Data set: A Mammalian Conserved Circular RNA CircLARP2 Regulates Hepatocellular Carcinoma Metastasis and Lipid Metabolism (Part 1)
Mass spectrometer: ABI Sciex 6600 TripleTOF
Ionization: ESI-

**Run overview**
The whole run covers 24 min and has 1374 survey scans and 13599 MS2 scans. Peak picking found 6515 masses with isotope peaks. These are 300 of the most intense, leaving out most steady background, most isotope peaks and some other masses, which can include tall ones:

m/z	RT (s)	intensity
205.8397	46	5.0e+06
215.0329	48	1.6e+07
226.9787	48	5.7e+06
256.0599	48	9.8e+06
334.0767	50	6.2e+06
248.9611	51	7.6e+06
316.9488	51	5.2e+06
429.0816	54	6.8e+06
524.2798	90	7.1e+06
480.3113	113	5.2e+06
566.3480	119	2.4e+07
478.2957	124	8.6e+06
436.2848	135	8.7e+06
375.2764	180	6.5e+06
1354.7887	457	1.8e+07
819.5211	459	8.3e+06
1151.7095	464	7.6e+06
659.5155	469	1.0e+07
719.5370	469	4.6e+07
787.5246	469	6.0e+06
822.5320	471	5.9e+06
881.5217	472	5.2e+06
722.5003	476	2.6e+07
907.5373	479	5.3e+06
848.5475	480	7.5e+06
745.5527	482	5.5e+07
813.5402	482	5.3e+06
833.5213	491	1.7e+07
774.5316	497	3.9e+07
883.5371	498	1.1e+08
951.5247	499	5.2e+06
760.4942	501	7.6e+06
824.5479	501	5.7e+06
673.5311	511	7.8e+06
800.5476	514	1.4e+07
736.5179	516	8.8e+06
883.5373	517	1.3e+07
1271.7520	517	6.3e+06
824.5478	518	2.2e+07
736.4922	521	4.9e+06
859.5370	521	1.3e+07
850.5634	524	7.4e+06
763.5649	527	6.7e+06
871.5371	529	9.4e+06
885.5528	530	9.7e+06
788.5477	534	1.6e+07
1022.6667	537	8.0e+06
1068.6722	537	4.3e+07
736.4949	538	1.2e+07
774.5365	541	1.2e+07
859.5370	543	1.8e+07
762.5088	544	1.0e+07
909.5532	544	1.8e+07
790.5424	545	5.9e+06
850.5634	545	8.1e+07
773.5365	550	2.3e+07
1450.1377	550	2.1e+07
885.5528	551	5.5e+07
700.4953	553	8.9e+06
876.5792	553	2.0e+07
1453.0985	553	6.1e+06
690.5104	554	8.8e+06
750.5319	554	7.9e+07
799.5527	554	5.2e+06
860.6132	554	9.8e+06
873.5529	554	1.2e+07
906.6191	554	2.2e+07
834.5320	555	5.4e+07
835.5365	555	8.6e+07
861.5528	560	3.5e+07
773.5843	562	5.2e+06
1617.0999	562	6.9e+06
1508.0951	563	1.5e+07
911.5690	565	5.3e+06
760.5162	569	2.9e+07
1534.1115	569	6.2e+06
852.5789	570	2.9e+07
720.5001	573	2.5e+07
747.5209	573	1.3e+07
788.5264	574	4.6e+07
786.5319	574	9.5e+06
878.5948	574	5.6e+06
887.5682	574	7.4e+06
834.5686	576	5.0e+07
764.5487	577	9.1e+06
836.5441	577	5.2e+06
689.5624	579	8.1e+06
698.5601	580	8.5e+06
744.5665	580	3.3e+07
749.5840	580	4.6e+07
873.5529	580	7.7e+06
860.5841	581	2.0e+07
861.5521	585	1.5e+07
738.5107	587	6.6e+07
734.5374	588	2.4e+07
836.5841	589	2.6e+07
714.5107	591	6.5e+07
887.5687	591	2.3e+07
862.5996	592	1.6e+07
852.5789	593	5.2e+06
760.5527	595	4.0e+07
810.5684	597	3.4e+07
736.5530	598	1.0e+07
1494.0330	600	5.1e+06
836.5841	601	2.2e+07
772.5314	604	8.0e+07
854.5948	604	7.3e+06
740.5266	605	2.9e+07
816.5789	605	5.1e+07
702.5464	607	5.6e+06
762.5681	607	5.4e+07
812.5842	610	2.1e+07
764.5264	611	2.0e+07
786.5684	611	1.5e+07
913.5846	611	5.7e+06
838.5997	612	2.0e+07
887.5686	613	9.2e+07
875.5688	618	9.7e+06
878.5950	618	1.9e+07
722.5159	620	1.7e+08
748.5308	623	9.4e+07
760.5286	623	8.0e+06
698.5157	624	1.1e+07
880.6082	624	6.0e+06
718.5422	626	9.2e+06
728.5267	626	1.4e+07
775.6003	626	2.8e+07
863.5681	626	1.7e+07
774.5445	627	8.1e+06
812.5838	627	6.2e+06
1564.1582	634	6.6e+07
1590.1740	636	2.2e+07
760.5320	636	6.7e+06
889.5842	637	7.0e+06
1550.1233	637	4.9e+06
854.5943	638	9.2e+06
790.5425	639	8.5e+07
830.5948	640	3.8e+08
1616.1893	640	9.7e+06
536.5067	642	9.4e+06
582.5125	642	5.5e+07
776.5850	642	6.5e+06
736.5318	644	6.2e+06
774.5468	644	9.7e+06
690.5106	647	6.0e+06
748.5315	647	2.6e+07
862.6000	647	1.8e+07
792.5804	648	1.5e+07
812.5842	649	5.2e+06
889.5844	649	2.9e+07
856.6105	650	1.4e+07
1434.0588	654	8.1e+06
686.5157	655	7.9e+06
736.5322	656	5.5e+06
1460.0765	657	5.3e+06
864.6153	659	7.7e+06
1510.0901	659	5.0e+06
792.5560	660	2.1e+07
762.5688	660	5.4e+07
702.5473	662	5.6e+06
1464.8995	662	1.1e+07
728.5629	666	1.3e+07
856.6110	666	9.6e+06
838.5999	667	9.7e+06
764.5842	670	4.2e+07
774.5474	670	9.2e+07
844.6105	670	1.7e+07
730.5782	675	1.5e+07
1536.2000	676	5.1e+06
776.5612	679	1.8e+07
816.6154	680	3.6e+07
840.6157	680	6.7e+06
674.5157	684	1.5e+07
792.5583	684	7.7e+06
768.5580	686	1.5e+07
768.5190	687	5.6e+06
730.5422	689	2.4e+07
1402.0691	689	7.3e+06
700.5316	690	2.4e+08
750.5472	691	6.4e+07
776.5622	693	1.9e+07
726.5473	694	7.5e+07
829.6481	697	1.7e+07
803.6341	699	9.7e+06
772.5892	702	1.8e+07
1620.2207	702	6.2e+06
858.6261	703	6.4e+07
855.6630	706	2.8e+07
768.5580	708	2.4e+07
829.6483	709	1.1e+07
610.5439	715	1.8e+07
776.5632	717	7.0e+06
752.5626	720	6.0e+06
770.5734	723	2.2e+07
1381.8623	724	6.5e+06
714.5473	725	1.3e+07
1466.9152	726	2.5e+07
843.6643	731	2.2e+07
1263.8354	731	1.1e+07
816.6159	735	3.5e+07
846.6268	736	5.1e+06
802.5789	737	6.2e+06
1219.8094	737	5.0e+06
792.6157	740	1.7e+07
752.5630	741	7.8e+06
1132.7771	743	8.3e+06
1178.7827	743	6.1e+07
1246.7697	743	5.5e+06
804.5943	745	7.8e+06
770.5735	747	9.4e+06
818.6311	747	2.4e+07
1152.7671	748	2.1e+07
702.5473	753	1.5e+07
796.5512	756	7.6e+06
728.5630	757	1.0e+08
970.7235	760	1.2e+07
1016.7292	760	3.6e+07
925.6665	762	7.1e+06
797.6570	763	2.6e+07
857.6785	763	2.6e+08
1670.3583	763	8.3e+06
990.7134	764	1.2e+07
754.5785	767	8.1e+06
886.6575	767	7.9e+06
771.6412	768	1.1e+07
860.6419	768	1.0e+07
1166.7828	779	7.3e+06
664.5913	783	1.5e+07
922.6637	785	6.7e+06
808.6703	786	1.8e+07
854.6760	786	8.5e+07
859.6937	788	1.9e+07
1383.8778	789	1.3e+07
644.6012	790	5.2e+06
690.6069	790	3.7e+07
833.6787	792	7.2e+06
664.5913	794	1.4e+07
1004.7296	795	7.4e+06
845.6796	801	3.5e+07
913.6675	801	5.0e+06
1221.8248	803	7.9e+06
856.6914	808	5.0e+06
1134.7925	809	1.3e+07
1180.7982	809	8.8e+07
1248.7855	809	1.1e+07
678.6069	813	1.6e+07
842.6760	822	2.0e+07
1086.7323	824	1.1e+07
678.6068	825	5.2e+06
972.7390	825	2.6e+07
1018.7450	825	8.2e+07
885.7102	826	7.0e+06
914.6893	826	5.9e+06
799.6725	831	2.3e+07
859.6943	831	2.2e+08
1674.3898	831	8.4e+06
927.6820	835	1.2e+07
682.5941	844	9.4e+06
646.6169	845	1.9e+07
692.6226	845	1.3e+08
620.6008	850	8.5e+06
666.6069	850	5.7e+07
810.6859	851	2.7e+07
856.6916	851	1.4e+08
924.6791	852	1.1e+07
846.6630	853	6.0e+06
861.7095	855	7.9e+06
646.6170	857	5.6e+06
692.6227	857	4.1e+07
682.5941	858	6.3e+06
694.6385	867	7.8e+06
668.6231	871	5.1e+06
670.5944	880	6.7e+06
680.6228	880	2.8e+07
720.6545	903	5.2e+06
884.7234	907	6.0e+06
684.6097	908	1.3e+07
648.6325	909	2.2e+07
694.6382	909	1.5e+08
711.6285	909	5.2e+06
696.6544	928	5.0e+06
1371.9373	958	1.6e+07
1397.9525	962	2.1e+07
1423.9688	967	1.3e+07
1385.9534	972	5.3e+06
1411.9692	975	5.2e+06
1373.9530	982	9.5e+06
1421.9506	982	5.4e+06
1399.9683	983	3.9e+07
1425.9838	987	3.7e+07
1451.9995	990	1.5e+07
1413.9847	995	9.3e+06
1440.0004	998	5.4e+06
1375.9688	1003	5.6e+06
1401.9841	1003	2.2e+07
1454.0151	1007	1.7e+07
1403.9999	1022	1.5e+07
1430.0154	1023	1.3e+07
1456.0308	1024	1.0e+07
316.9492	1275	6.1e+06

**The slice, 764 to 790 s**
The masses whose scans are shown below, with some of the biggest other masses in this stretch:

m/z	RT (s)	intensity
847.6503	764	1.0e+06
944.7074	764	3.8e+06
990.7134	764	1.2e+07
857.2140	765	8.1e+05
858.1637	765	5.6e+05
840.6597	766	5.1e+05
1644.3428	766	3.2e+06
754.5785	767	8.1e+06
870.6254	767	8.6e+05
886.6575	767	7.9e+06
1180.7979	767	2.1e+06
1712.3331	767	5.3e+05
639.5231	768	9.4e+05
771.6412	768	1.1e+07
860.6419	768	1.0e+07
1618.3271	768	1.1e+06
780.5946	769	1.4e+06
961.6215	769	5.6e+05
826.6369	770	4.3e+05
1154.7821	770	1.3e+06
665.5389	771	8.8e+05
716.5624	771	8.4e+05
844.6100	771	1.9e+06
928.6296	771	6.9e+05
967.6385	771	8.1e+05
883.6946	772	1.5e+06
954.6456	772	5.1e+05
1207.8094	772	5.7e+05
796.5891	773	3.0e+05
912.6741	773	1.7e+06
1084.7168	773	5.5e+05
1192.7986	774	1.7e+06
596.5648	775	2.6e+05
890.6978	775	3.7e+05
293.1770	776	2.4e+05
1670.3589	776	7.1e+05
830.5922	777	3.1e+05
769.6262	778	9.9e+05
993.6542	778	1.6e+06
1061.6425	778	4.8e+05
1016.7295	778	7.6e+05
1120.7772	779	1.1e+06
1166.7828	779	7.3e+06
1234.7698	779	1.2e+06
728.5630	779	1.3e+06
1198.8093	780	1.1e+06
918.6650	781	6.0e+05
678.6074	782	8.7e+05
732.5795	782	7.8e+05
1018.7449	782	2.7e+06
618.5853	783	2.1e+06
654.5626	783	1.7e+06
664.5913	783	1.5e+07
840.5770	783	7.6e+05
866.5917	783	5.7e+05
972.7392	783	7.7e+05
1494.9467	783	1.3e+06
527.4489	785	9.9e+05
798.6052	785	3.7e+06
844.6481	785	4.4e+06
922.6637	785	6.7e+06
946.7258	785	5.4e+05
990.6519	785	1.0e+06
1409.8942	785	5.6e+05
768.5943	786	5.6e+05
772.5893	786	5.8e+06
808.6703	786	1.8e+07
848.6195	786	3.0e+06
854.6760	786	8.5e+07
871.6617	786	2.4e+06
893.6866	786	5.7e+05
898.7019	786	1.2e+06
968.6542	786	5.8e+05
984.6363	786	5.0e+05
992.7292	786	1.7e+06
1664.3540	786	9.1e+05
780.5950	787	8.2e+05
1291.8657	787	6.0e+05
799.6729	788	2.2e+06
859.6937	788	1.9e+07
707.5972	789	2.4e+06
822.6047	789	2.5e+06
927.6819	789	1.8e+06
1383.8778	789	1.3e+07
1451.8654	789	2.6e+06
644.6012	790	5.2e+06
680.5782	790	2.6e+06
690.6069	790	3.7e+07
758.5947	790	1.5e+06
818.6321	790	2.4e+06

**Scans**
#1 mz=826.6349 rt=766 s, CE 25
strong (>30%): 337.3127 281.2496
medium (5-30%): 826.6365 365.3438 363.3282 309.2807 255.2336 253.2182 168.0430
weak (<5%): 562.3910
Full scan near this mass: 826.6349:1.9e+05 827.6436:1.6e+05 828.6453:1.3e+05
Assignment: Tentative composition C47H89NO8P-. (p = 0.85). Likely class: Glycerophospholipids.
Fragment ions:
  m/z 826.6365 precursor
  m/z 365.3438 C24H45O2-
  m/z 363.3282 C24H43O2-
  m/z 337.3127 C22H41O2-
  m/z 309.2807 C20H37O2-
  m/z 281.2496 C18H33O2-
  m/z 255.2336 C16H31O2-
  m/z 253.2182 C16H29O2-
  m/z 168.0430 C4H11NO4P-

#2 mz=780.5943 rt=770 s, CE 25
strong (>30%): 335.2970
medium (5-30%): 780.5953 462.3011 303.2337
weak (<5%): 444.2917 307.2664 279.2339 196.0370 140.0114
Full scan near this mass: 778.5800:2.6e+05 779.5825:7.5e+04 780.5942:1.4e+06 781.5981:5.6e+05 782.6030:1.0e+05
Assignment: Likely formula C45H84NO7P ([M-H]-, ion C45H83NO7P-). (p = 1.00). Likely class: Glycerophospholipids.
Fragment ions:
  m/z 780.5953 precursor
  m/z 462.3011 C23H45NO6P-
  m/z 335.2970 C22H39O2-
  m/z 303.2337 C20H31O2-

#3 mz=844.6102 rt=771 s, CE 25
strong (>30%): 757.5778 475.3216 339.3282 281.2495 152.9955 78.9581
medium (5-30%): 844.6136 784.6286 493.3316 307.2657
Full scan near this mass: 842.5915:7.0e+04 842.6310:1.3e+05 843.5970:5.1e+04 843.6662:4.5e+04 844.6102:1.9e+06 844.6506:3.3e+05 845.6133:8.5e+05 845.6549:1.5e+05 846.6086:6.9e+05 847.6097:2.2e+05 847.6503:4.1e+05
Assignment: The fragments point to phosphatidylserine: PS 18:1_22:0, C46H88NO10P, [M-H]-.
Fragment ions:
  m/z 844.6136 precursor
  m/z 757.5778 C43H82O8P- loss of C3H5NO2
  m/z 493.3316 C25H50O7P-
  m/z 475.3216 C25H48O6P-
  m/z 339.3282 C22H43O2-
  m/z 307.2657 C20H35O2-
  m/z 281.2495 C18H33O2-
  m/z 152.9955 C3H6O5P-

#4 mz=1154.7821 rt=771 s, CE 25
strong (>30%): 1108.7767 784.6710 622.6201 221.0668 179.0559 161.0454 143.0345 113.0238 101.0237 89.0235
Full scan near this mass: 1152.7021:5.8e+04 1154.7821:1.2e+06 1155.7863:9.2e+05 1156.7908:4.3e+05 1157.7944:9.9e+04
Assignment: The ion is C59H112NO20-. (p = 0.98). Likely class: Sphingolipids.
Fragment ions:
  m/z 1108.7767 C58H110NO18- loss of CH2O2
  m/z 784.6710 C46H90NO8-
  m/z 221.0668 C8H13O7-
  m/z 179.0559 C6H11O6-
  m/z 161.0454 C6H9O5-
  m/z 143.0345 C6H7O4-
  m/z 113.0238 C5H5O3-

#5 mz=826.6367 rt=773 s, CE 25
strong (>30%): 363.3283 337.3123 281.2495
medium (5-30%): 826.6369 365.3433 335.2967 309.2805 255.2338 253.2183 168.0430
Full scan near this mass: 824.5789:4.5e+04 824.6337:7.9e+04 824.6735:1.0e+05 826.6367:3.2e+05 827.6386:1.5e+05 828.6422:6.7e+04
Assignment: The ion is C47H89NO8P-. (p = 1.00). Likely class: Glycerophospholipids.
Fragment ions:
  m/z 826.6369 precursor
  m/z 365.3433 C24H45O2-
  m/z 363.3283 C24H43O2-
  m/z 337.3123 C22H41O2-
  m/z 335.2967 C22H39O2-
  m/z 309.2805 C20H37O2-
  m/z 281.2495 C18H33O2-
  m/z 255.2338 C16H31O2-
  m/z 253.2183 C16H29O2-
  m/z 168.0430 C4H11NO4P-

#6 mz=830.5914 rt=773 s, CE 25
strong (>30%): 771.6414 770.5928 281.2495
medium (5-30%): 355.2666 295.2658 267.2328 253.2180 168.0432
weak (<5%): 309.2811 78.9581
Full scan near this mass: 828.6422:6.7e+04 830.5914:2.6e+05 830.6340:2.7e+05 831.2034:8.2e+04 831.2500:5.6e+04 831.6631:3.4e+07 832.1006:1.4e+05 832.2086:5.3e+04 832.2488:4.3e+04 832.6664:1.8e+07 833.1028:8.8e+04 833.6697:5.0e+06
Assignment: The ion is C45H85NO10P-. (p = 0.92). Likely class: Glycerophospholipids.
Fragment ions:
  m/z 309.2811 C20H37O2-
  m/z 295.2658 C19H35O2-
  m/z 281.2495 C18H33O2-
  m/z 267.2328 C17H31O2-
  m/z 253.2180 C16H29O2-
  m/z 168.0432 C4H11NO4P-

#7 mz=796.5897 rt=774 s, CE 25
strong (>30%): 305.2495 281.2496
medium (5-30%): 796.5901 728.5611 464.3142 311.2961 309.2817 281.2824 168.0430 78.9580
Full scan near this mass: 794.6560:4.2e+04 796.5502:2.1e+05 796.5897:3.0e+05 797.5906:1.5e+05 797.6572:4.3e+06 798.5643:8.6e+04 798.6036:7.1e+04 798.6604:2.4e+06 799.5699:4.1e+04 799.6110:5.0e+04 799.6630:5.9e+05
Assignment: Level 3: PE 20:0_20:3 | C45H84NO8P | [M-H]-. Double-bond positions are not determined.
Fragment ions:
  m/z 796.5901 precursor
  m/z 728.5611 C41H79NO7P- loss of C4H4O
  m/z 311.2961 C20H39O2-
  m/z 309.2817 C20H37O2-
  m/z 305.2495 C20H33O2-
  m/z 281.2496 C18H33O2-
  m/z 168.0430 C4H11NO4P-

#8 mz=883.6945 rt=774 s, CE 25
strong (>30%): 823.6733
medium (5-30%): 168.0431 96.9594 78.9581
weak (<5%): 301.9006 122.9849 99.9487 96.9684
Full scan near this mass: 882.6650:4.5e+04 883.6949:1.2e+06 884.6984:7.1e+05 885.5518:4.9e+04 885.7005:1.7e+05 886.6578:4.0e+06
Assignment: [M+HCOO]- of SM 44:3;O2, C49H95N2O6P (rule-based lipid annotation).
Fragment ions:
  m/z 823.6733 C48H92N2O6P- loss of C2H4O2
  m/z 168.0431 C4H11NO4P-

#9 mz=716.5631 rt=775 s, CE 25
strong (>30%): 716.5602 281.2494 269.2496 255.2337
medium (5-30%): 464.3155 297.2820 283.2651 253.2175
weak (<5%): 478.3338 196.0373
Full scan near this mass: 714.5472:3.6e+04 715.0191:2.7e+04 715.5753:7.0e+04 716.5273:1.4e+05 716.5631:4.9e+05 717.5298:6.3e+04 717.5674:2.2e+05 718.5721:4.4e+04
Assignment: Likely formula C40H80NO7P ([M-H]-, ion C40H79NO7P-). (p = 0.97). Likely class: Glycerophospholipids.
Fragment ions:
  m/z 716.5602 precursor
  m/z 464.3155 C23H47NO6P-
  m/z 283.2651 C18H35O2-
  m/z 281.2494 C18H33O2-
  m/z 269.2496 C17H33O2-
  m/z 255.2337 C16H31O2-
  m/z 253.2175 C16H29O2-

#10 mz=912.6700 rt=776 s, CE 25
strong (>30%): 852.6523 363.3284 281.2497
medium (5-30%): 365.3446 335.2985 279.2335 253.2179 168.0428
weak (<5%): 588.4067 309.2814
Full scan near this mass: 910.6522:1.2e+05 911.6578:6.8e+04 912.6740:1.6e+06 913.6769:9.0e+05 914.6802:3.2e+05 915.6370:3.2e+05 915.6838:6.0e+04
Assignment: Fragments are those of a phosphatidylcholine. Mass fits PC 18:1_24:2, C50H94NO8P, as [M+HCOO]-. Double-bond positions are not determined.
Fragment ions:
  m/z 852.6523 C49H91NO8P- loss of C2H4O2
  m/z 365.3446 C24H45O2-
  m/z 363.3284 C24H43O2-
  m/z 309.2814 C20H37O2-
  m/z 281.2497 C18H33O2-
  m/z 279.2335 C18H31O2-
  m/z 253.2179 C16H29O2-
  m/z 168.0428 C4H11NO4P-

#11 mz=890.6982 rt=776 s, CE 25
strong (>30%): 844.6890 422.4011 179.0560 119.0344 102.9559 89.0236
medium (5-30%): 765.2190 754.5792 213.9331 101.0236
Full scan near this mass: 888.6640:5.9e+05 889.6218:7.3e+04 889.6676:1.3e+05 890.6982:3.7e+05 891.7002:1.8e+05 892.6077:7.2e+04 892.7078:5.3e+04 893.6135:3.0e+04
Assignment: The ion is C49H96NO12-. (p = 0.92).
Fragment ions:
  m/z 844.6890 C48H94NO10- loss of CH2O2
  m/z 422.4011 C27H52NO2-
  m/z 179.0560 C6H11O6-
  m/z 119.0344 C4H7O4-

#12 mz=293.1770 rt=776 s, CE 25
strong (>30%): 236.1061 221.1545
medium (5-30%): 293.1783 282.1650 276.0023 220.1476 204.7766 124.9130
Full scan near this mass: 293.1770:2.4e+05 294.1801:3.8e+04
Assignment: Likely formula C17H26O4 ([M-H]-, ion C17H25O4-). (p = 0.98).
Candidates for C17H26O4 [M-H]-, with the chance of each:
  CC(C)(C)C1=CC(O)(CCC(=O)O)C=C(C(C)(C)C)C1=O, p=0.18
  CCOC(=O)C1=CC(O)(C(C)(C)C)C(=O)C(C(C)(C)C)=C1, p=0.04
  (3,5-ditert-butyl-4-hydroxyphenyl) 3-hydroxypropanoate, CC(C)(C)c1cc(OC(=O)CCO)cc(C(C)(C)C)c1O, p=0.04
  something else, p=0.74
Fragment ions:
  m/z 293.1783 precursor
  m/z 236.1061 C13H16O4-•
  m/z 221.1545 C14H21O2- loss of C3H4O2
  m/z 220.1476 C14H20O2-•

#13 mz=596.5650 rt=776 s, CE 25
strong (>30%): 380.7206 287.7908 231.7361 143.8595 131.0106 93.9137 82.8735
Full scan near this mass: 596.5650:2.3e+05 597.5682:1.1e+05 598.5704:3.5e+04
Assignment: Reads as inorganic or metal-containing ion. (p = 0.65)

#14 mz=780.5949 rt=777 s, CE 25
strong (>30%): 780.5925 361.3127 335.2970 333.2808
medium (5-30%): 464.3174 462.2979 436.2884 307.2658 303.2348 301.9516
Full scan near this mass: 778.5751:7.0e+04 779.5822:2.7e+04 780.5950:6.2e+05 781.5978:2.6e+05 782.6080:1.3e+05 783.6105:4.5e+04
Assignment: Likely formula C45H84NO7P ([M-H]-, ion C45H83NO7P-). (p = 0.96). Likely class: Glycerophospholipids.
Fragment ions:
  m/z 780.5925 precursor
  m/z 464.3174 C23H47NO6P-
  m/z 361.3127 C24H41O2-
  m/z 335.2970 C22H39O2-
  m/z 333.2808 C22H37O2-
  m/z 307.2658 C20H35O2-
  m/z 303.2348 C20H31O2-

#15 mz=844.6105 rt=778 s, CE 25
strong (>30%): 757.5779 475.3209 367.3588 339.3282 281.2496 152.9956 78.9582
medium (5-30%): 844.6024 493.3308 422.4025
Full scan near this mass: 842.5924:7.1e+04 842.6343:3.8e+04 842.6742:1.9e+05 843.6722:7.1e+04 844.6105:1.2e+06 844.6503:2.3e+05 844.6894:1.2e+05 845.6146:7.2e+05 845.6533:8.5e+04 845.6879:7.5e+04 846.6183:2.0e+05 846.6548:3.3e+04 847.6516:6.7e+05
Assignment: Fragments are those of a phosphatidylserine. Mass fits PS 40:1, C46H88NO10P, as [M-H]-. Sum composition; the individual chains are not resolved.
Fragment ions:
  m/z 844.6024 precursor
  m/z 757.5779 C43H82O8P- loss of C3H5NO2
  m/z 493.3308 C25H50O7P-
  m/z 475.3209 C25H48O6P-
  m/z 422.4025 C27H52NO2-
  m/z 367.3588 C24H47O2-
  m/z 339.3282 C22H43O2-
  m/z 281.2496 C18H33O2-
  m/z 152.9956 C3H6O5P-

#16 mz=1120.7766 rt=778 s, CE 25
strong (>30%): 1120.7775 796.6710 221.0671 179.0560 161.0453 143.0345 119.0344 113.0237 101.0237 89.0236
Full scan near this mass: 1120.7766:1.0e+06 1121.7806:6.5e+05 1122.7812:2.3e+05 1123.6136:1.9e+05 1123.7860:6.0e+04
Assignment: Tentatively CCCCCCCCCCCCCCC=CC(O)C(COC1OC(COC2OC(CO)C(OC3OC(CO)C(O)C(O)C3O)C(O)C2O)C(O)C(O)C1O)NC(=O)CCCCCCCCCCCCCCCCCCCCC or a related isomer (C59H111NO18, [M-H]-). (p = 0.53). Likely class: Sphingolipids.
Candidates for C59H111NO18 [M-H]-, with the chance of each:
  CCCCCCCCCCCCCCC=CC(O)C(COC1OC(COC2OC(CO)C(OC3OC(CO)C(O)C(O)C3O)C(O)C2O)C(O)C(O)C1O)NC(=O)CCCCCCCCCCCCCCCCCCCCC, p=0.10
  CCCCCCCCCCCCCC=CC(O)C(COC1OC(CO)C(OC2OC(CO)C(OC3OC(CO)C(O)C(O)C3O)C(O)C2O)C(O)C1O)NC(=O)CCCCCCCCCCCCCCCCCCCCCC, p=0.08
  CCCCCCCCCCCCCCCCCCCCCC(=O)NC(COC1OC(COC2OC(COC3OC(CO)C(O)C(O)C3O)C(O)C(O)C2O)C(O)C(O)C1O)C(O)C=CCCCCCCCCCCCC(C)C, p=0.07
  CCCCCCCCCCCCCC=CC(O)C(COC1OC(COC2OC(COC3OC(CO)C(O)C(O)C3O)C(O)C(O)C2O)C(O)C(O)C1O)NC(=O)CCCCCCCCCCCCCCCCCCCCCC (in silico), p=0.04
  something else, p=0.71
Fragment ions:
  m/z 1120.7775 precursor
  m/z 796.6710 C47H90NO8-
  m/z 221.0671 C8H13O7-
  m/z 179.0560 C6H11O6-
  m/z 161.0453 C6H9O5-
  m/z 143.0345 C6H7O4-
  m/z 119.0344 C4H7O4-

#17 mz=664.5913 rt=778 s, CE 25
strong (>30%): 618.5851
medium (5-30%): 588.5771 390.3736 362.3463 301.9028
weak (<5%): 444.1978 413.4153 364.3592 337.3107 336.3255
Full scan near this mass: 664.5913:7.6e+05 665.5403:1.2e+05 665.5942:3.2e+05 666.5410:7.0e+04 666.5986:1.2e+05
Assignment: The ion is C41H78NO5-. (p = 1.00). Likely class: Sphingolipids.
Fragment ions:
  m/z 618.5851 C40H76NO3- loss of CH2O2
  m/z 413.4153 C30H53-
  m/z 364.3592 C24H46NO-

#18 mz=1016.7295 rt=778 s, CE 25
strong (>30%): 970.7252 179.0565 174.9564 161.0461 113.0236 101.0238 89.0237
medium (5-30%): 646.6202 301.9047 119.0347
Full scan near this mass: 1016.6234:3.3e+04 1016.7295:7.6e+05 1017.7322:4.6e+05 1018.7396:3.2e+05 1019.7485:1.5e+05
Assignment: The ion is C55H102NO15-. (p = 0.98). Likely class: Sphingolipids.
Fragment ions:
  m/z 970.7252 C54H100NO13- loss of CH2O2
  m/z 179.0565 C6H11O6-
  m/z 161.0461 C6H9O5-
  m/z 119.0347 C4H7O4-
  m/z 101.0238 C4H5O3-

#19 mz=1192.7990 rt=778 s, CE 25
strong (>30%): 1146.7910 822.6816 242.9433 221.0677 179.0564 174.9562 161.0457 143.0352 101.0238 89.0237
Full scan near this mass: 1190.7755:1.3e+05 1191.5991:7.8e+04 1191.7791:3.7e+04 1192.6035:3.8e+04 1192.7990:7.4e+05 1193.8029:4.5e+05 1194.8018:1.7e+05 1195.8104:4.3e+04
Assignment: The ion is C62H114NO20-. (p = 0.92). Likely class: Sphingolipids.
Fragment ions:
  m/z 1146.7910 C61H112NO18- loss of CH2O2
  m/z 221.0677 C8H13O7-
  m/z 179.0564 C6H11O6-
  m/z 161.0457 C6H9O5-
  m/z 143.0352 C6H7O4-
  m/z 101.0238 C4H5O3-
  m/z 89.0237 C3H5O3-

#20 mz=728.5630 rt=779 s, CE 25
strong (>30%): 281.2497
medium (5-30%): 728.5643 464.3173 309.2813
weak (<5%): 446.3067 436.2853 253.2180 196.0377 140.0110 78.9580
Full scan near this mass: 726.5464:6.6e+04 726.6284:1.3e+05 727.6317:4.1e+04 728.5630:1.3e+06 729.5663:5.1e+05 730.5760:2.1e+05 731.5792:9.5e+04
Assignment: Likely formula C41H80NO7P ([M-H]-, ion C41H79NO7P-). (p = 0.99). Likely class: Glycerophospholipids.
Fragment ions:
  m/z 728.5643 precursor
  m/z 464.3173 C23H47NO6P-
  m/z 309.2813 C20H37O2-
  m/z 281.2497 C18H33O2-

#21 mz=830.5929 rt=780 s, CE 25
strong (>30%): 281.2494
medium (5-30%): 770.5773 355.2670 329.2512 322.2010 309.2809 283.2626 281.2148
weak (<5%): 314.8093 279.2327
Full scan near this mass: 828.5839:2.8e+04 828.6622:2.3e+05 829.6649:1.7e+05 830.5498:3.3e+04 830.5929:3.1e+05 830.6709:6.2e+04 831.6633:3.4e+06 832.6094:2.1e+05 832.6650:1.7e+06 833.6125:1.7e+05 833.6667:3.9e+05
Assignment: [M+HCOO]- of PC 18:1_18:1, C44H84NO8P (rule-based lipid annotation). Chain lengths come from the fragments; sn-positions and double-bond positions are open.
Fragment ions:
  m/z 309.2809 C20H37O2-
  m/z 281.2494 C18H33O2-

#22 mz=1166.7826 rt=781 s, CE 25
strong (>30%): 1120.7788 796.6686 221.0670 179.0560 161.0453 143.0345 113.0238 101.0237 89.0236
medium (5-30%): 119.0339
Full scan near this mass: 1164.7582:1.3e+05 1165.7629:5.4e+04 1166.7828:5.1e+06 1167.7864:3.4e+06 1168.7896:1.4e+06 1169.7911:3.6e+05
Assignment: Elutes with scan 16, and together they fit one molecule, C59H111NO18, as [M-H]- there and [M+HCOO]- here. That would make the ion C60H112NO20-.
Fragment ions:
  m/z 1120.7788 C59H110NO18- loss of CH2O2
  m/z 796.6686 C47H90NO8-
  m/z 221.0670 C8H13O7-
  m/z 179.0560 C6H11O6-
  m/z 161.0453 C6H9O5-
  m/z 143.0345 C6H7O4-

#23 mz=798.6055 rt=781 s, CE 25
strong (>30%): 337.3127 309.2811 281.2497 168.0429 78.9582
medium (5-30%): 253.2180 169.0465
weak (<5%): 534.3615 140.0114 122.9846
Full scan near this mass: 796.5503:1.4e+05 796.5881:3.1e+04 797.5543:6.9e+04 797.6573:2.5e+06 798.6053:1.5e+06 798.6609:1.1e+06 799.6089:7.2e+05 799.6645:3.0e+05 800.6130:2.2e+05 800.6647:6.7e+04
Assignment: Fragments are those of a phosphatidylethanolamine. Mass fits PE 40:2, C45H86NO8P, as [M-H]-.
Fragment ions:
  m/z 337.3127 C22H41O2-
  m/z 309.2811 C20H37O2-
  m/z 281.2497 C18H33O2-
  m/z 253.2180 C16H29O2-
  m/z 168.0429 C4H11NO4P-

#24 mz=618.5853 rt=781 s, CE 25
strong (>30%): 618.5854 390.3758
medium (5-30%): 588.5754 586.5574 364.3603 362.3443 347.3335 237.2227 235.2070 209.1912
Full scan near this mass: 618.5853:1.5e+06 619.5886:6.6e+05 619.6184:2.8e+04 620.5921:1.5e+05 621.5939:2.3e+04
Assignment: Elutes with scan 17, and together they fit one molecule, C40H77NO3, as [M+HCOO]- there and [M-H]- here. So this ion is probably C40H76NO3-.
Fragment ions:
  m/z 618.5854 precursor
  m/z 588.5754 C39H74NO2- loss of CH2O
  m/z 586.5574 C39H72NO2- loss of CH4O
  m/z 390.3758 C26H48NO-
  m/z 364.3603 C24H46NO-
  m/z 362.3443 C24H44NO-
  m/z 347.3335 C24H43O-
  m/z 237.2227 C16H29O-
  m/z 235.2070 C16H27O-
  m/z 209.1912 C14H25O-

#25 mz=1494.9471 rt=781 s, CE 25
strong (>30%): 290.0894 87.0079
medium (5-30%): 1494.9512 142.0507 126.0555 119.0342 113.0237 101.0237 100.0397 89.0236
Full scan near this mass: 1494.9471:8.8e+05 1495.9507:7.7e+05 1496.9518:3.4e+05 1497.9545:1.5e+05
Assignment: Tentatively GM2 d20:1/24:0, CCCCCCCCCCCCCCCC=CC(O)C(COC1OC(CO)C(OC2OC(CO)C(OC3OC(CO)C(O)C(O)C3NC(C)=O)C(OC3(C(=O)O)CC(O)C(NC(C)=O)C(C(O)C(O)CO)O3)C2O)C(O)C1O)NC(=O)CCCCCCCCCCCCCCCCCCCCCCC or a related isomer (C75H137N3O26, [M-H]-). (p = 0.51).
Fragment ions:
  m/z 1494.9512 precursor
  m/z 290.0894 C11H16NO8-
  m/z 142.0507 C6H8NO3-
  m/z 126.0555 C6H8NO2-
  m/z 100.0397 C4H6NO2-

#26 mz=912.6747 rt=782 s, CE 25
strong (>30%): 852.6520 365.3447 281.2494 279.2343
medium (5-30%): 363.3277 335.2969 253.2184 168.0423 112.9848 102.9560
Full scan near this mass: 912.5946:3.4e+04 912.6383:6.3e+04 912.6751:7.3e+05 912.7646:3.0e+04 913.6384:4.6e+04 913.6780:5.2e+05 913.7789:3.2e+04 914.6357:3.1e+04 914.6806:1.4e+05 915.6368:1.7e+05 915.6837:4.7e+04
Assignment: Fragments are those of a phosphatidylcholine. Mass fits PC 42:3, C50H94NO8P, as [M+HCOO]-. Only the total of carbons and double bonds is known.
Fragment ions:
  m/z 852.6520 C49H91NO8P- loss of C2H4O2
  m/z 365.3447 C24H45O2-
  m/z 363.3277 C24H43O2-
  m/z 335.2969 C22H39O2-
  m/z 281.2494 C18H33O2-
  m/z 279.2343 C18H31O2-
  m/z 253.2184 C16H29O2-

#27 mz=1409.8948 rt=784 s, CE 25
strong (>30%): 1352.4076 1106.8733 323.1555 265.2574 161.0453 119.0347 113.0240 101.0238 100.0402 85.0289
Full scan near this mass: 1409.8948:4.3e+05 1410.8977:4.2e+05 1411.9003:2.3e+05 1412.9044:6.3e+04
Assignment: Tentative composition C71H129N2O25-. (p = 0.59).
Fragment ions:
  m/z 323.1555 C23H19N2-
  m/z 161.0453 C6H9O5-
  m/z 119.0347 C4H7O4-
  m/z 113.0240 C5H5O3-
  m/z 101.0238 C4H5O3-
  m/z 100.0402 C4H6NO2-
  m/z 85.0289 C4H5O2-

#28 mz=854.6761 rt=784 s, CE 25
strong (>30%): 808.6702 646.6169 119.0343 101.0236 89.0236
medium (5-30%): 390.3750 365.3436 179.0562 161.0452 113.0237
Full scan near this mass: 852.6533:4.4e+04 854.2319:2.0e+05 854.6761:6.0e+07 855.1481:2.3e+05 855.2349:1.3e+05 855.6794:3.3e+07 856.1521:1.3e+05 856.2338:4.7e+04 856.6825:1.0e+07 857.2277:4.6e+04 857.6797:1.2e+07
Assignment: Tentative composition C49H92NO10-. This ion alone may not settle the call. (p = 0.87).
Fragment ions:
  m/z 808.6702 C48H90NO8- loss of CH2O2
  m/z 646.6169 C42H80NO3-
  m/z 390.3750 C26H48NO-
  m/z 365.3436 C24H45O2-
  m/z 179.0562 C6H11O6-
  m/z 161.0452 C6H9O5-
  m/z 119.0343 C4H7O4-

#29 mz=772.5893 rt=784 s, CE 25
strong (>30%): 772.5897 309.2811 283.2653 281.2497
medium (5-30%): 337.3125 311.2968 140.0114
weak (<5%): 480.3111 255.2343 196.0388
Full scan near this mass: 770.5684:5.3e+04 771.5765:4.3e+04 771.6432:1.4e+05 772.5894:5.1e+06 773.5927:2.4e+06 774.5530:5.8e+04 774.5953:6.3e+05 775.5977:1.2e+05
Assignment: phosphatidylethanolamine; PE 38:1; C43H84NO8P; [M-H]-.
Fragment ions:
  m/z 772.5897 precursor
  m/z 480.3111 C23H47NO7P-
  m/z 337.3125 C22H41O2-
  m/z 311.2968 C20H39O2-
  m/z 309.2811 C20H37O2-
  m/z 283.2653 C18H35O2-
  m/z 281.2497 C18H33O2-
  m/z 255.2343 C16H31O2-
  m/z 140.0114 C2H7NO4P-

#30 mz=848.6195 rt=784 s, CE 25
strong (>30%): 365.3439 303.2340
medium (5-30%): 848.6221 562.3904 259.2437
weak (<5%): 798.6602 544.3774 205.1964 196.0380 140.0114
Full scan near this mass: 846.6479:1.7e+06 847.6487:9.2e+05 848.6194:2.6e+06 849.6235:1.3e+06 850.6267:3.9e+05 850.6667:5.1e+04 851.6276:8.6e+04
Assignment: Fragments are those of a phosphatidylethanolamine. Mass fits PE 20:4_24:1, C49H88NO8P, as [M-H]-.
Fragment ions:
  m/z 848.6221 precursor
  m/z 562.3904 C29H57NO7P-
  m/z 365.3439 C24H45O2-
  m/z 303.2340 C20H31O2-
  m/z 259.2437 C19H31-
  m/z 140.0114 C2H7NO4P-

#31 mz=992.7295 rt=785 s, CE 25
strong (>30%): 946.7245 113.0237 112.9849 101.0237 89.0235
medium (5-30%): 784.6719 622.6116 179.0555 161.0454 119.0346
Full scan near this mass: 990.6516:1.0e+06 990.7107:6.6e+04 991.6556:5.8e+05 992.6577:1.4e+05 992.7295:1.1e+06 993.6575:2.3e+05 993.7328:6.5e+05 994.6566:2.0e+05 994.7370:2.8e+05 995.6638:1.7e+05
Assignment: The ion is C53H102NO15-.

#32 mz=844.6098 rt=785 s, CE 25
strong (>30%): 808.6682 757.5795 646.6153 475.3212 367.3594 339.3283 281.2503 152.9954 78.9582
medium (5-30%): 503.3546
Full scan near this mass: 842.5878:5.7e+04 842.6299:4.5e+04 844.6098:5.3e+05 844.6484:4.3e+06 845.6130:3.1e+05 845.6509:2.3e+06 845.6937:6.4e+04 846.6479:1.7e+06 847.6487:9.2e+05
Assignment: The ion is C46H87NO10P-. (p = 0.99). Likely class: Glycerophospholipids.
Fragment ions:
  m/z 646.6153 C42H80NO3-
  m/z 475.3212 C25H48O6P-
  m/z 367.3594 C24H47O2-
  m/z 339.3283 C22H43O2-
  m/z 281.2503 C18H33O2-
  m/z 152.9954 C3H6O5P-

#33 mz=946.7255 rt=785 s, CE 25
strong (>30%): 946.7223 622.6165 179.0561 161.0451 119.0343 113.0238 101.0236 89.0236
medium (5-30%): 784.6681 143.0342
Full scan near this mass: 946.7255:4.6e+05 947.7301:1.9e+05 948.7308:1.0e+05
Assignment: Comes out with scan 31, whose fragments include this mass, so it may be a piece formed before the scan. Without that clue: Tentative composition C52H100NO13-. This ion alone may not settle the call.

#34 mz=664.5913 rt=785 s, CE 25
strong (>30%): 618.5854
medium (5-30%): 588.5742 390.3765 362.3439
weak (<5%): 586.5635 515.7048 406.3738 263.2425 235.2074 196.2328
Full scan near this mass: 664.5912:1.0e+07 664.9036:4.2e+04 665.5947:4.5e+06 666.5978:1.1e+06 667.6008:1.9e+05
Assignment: The ion is C41H78NO5-. (p = 1.00). Likely class: Sphingolipids.
Fragment ions:
  m/z 618.5854 C40H76NO3- loss of CH2O2
  m/z 588.5742 C39H74NO2- loss of C2H4O3
  m/z 362.3439 C24H44NO-
  m/z 235.2074 C16H27O-

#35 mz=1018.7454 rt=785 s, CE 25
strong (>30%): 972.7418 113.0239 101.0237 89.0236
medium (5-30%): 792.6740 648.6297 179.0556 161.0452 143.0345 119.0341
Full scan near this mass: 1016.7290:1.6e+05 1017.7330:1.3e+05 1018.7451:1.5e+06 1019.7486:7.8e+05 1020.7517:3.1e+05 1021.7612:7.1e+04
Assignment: The ion is C55H104NO15-.

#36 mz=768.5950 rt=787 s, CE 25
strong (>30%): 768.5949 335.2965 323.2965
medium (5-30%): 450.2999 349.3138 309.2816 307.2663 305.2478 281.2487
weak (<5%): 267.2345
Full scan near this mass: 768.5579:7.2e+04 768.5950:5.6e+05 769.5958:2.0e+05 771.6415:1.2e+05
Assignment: Likely formula C44H84NO7P ([M-H]-, ion C44H83NO7P-). (p = 0.97). Likely class: Glycerophospholipids.
Fragment ions:
  m/z 768.5949 precursor
  m/z 450.2999 C22H45NO6P-
  m/z 335.2965 C22H39O2-
  m/z 323.2965 C21H39O2-
  m/z 309.2816 C20H37O2-
  m/z 281.2487 C18H33O2-
  m/z 267.2345 C17H31O2-

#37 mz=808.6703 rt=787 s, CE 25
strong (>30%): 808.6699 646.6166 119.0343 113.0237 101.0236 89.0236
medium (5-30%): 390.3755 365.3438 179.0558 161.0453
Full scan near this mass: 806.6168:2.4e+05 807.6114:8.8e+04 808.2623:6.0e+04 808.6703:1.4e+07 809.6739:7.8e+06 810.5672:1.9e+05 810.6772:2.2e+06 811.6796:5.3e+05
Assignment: Appears at about the same time as scan 28, and together they fit one molecule, C48H91NO8, as [M+HCOO]- there and [M-H]- here. Lipid HexCer 42:2;O2 (C48H91NO8, [M-H]-); chains and positions are not fixed.

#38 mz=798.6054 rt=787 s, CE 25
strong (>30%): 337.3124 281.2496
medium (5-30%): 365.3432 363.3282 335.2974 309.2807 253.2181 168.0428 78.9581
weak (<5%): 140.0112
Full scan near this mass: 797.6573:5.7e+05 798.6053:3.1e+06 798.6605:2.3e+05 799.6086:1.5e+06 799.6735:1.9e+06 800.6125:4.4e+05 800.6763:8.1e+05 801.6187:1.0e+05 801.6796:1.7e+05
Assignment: The fragments point to phosphatidylethanolamine: PE 18:1_22:1, C45H86NO8P, [M-H]-. Chain lengths come from the fragments; sn-positions and double-bond positions are open.
Fragment ions:
  m/z 365.3432 C24H45O2-
  m/z 363.3282 C24H43O2-
  m/z 337.3124 C22H41O2-
  m/z 335.2974 C22H39O2-
  m/z 309.2807 C20H37O2-
  m/z 281.2496 C18H33O2-
  m/z 253.2181 C16H29O2-
  m/z 168.0428 C4H11NO4P-

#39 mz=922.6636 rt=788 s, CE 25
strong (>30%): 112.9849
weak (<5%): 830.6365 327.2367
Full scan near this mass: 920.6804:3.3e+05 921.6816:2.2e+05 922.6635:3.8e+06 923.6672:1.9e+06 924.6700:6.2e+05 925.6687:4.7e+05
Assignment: Elutes with scan 37, and the two masses fit one molecule, C48H91NO8, as [M-H]- there and [M+CF3COO]- here. That would make the ion C50H91F3NO10-.

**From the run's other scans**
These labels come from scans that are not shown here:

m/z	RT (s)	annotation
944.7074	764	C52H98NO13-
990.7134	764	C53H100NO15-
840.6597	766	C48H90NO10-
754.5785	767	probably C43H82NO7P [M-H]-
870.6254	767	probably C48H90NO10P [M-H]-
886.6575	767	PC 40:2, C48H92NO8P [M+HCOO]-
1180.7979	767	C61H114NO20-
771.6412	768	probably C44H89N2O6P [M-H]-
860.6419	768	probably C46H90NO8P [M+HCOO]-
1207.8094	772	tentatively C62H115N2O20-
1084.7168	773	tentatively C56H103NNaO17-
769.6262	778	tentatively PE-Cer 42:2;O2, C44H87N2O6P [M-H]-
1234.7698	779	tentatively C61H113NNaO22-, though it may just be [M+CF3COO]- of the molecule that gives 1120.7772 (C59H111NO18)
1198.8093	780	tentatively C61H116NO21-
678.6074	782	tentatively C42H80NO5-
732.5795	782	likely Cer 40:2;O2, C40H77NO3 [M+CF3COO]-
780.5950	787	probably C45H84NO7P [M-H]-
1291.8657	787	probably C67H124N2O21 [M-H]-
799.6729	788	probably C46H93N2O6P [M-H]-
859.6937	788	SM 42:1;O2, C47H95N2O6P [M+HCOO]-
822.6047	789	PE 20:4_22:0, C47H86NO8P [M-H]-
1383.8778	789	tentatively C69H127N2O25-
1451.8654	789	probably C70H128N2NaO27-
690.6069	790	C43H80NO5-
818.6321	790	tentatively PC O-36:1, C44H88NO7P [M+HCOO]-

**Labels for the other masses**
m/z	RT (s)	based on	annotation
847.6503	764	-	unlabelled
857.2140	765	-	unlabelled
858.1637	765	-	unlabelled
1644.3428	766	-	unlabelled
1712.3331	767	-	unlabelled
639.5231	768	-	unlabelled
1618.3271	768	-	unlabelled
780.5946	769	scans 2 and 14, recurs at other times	probably C45H84NO7P [M-H]- (perhaps background, or a peak's tail)
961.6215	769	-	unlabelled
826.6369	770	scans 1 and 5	tentatively C47H89NO8P-
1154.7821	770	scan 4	C59H112NO20-
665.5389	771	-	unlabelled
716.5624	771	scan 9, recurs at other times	probably C40H80NO7P [M-H]- (perhaps background, or a peak's tail)
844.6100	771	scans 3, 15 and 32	PS 18:1_22:0, C46H88NO10P [M-H]-
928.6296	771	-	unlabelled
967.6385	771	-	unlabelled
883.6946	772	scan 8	SM 44:3;O2, C49H95N2O6P [M+HCOO]-
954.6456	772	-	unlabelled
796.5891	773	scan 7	PE 20:0_20:3, C45H84NO8P [M-H]-
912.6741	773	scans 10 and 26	PC 18:1_24:2, C50H94NO8P [M+HCOO]-
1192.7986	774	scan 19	C62H114NO20-
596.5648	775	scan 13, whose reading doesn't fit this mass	unlabelled
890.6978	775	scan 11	C49H96NO12-
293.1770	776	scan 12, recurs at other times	probably C17H26O4 [M-H]- (perhaps background, or a peak's tail)
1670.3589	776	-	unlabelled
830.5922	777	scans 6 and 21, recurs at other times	PC 18:1_18:1, C44H84NO8P [M+HCOO]- (perhaps background, or a peak's tail)
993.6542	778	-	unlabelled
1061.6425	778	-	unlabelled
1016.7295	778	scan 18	C55H102NO15-
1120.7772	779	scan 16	tentatively CCCCCCCCCCCCCCC=CC(O)C(COC1OC(COC2OC(CO)C(OC3OC(CO)C(O)C(O)C3O)C(O)C2O)C(O)C(O)C1O)NC(=O)CCCCCCCCCCCCCCCCCCCCC or an isomer, C59H111NO18 [M-H]-
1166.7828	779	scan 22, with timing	probably [M+HCOO]- of the molecule that gives 1120.7772 (C59H111NO18)
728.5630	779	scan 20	probably C41H80NO7P [M-H]-
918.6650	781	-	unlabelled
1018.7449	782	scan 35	probably C55H104NO15-
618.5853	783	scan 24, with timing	probably [M-H]- of the molecule that gives 732.5795 (likely Cer 40:2;O2)
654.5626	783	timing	probably [M+Cl]- of the molecule that gives 732.5795 (likely Cer 40:2;O2)
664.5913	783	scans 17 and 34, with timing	probably [M+HCOO]- of the molecule that gives 732.5795 (likely Cer 40:2;O2)
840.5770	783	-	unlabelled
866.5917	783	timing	probably [M-H+HCOONa]- of the molecule that gives 798.6052 (PE 40:2)
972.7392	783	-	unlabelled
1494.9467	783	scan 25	tentatively GM2 d20:1/24:0 or an isomer, C75H137N3O26 [M-H]-
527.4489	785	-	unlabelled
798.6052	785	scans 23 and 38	PE 40:2, C45H86NO8P [M-H]-
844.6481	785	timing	probably [M+Cl]- of the molecule that gives 808.6703 (likely HexCer 42:2;O2)
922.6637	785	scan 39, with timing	probably [M+CF3COO]- of the molecule that gives 808.6703 (likely HexCer 42:2;O2)
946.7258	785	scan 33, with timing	C52H100NO13-, probably an in-source fragment of the molecule that gives 992.7292 (C53H102NO15-)
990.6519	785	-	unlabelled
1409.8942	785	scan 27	tentatively C71H129N2O25-
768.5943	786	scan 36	probably C44H84NO7P [M-H]-
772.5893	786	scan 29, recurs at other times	PE 38:1, C43H84NO8P [M-H]- (perhaps background, or a peak's tail)
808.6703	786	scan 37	likely HexCer 42:2;O2, C48H91NO8 [M-H]-
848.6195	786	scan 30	PE 20:4_24:1, C49H88NO8P [M-H]-
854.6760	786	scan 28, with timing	probably [M+HCOO]- of the molecule that gives 808.6703 (likely HexCer 42:2;O2)
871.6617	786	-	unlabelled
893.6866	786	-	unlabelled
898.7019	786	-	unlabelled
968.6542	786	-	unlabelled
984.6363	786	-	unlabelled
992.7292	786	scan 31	probably C53H102NO15-
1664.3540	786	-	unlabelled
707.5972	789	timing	probably [M+NO3]- of the molecule that gives 690.6069 (C42H79NO3)
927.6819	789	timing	probably [M+HCOO+HCOONa]- of the molecule that gives 859.6937 (SM 42:1;O2)
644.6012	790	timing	probably [M-H]- of the molecule that gives 690.6069 (C42H79NO3)
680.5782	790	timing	probably [M+Cl]- of the molecule that gives 690.6069 (C42H79NO3)
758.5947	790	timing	probably [M+HCOO+HCOONa]- of the molecule that gives 690.6069 (C42H79NO3)

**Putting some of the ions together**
- At 779 s, 2 masses probably come from one molecule, tentatively CCCCCCCCCCCCCCC=CC(O)C(COC1OC(COC2OC(CO)C(OC3OC(CO)C(O)C(O)C3O)C(O)C2O)C(O)C(O)C1O)NC(=O)CCCCCCCCCCCCCCCCCCCCC or an isomer (C59H111NO18): 1120.7772 [M-H]- and 1166.7828 [M+HCOO]-.
- At 782 s, 4 masses probably come from one molecule, likely Cer 40:2;O2 (C40H77NO3): 732.5795 [M+CF3COO]-, 618.5853 [M-H]-, 664.5913 [M+HCOO]- and 654.5626 [M+Cl]-.
- At 785 s, 2 masses probably come from one molecule, PE 40:2 (C45H86NO8P): 798.6052 [M-H]- and 866.5917 [M-H+HCOONa]-.
- At 786 s, 4 masses probably come from one molecule, likely HexCer 42:2;O2 (C48H91NO8): 808.6703 [M-H]-, 854.6760 [M+HCOO]-, 844.6481 [M+Cl]- and 922.6637 [M+CF3COO]-.
- At 788 s, 2 masses probably come from one molecule, SM 42:1;O2 (C47H95N2O6P): 859.6937 [M+HCOO]- and 927.6819 [M+HCOO+HCOONa]-.
- At 790 s, 5 masses probably come from one molecule, C42H79NO3: 690.6069 [M+HCOO]-, 644.6012 [M-H]-, 680.5782 [M+Cl]-, 707.5972 [M+NO3]- and 758.5947 [M+HCOO+HCOONa]-.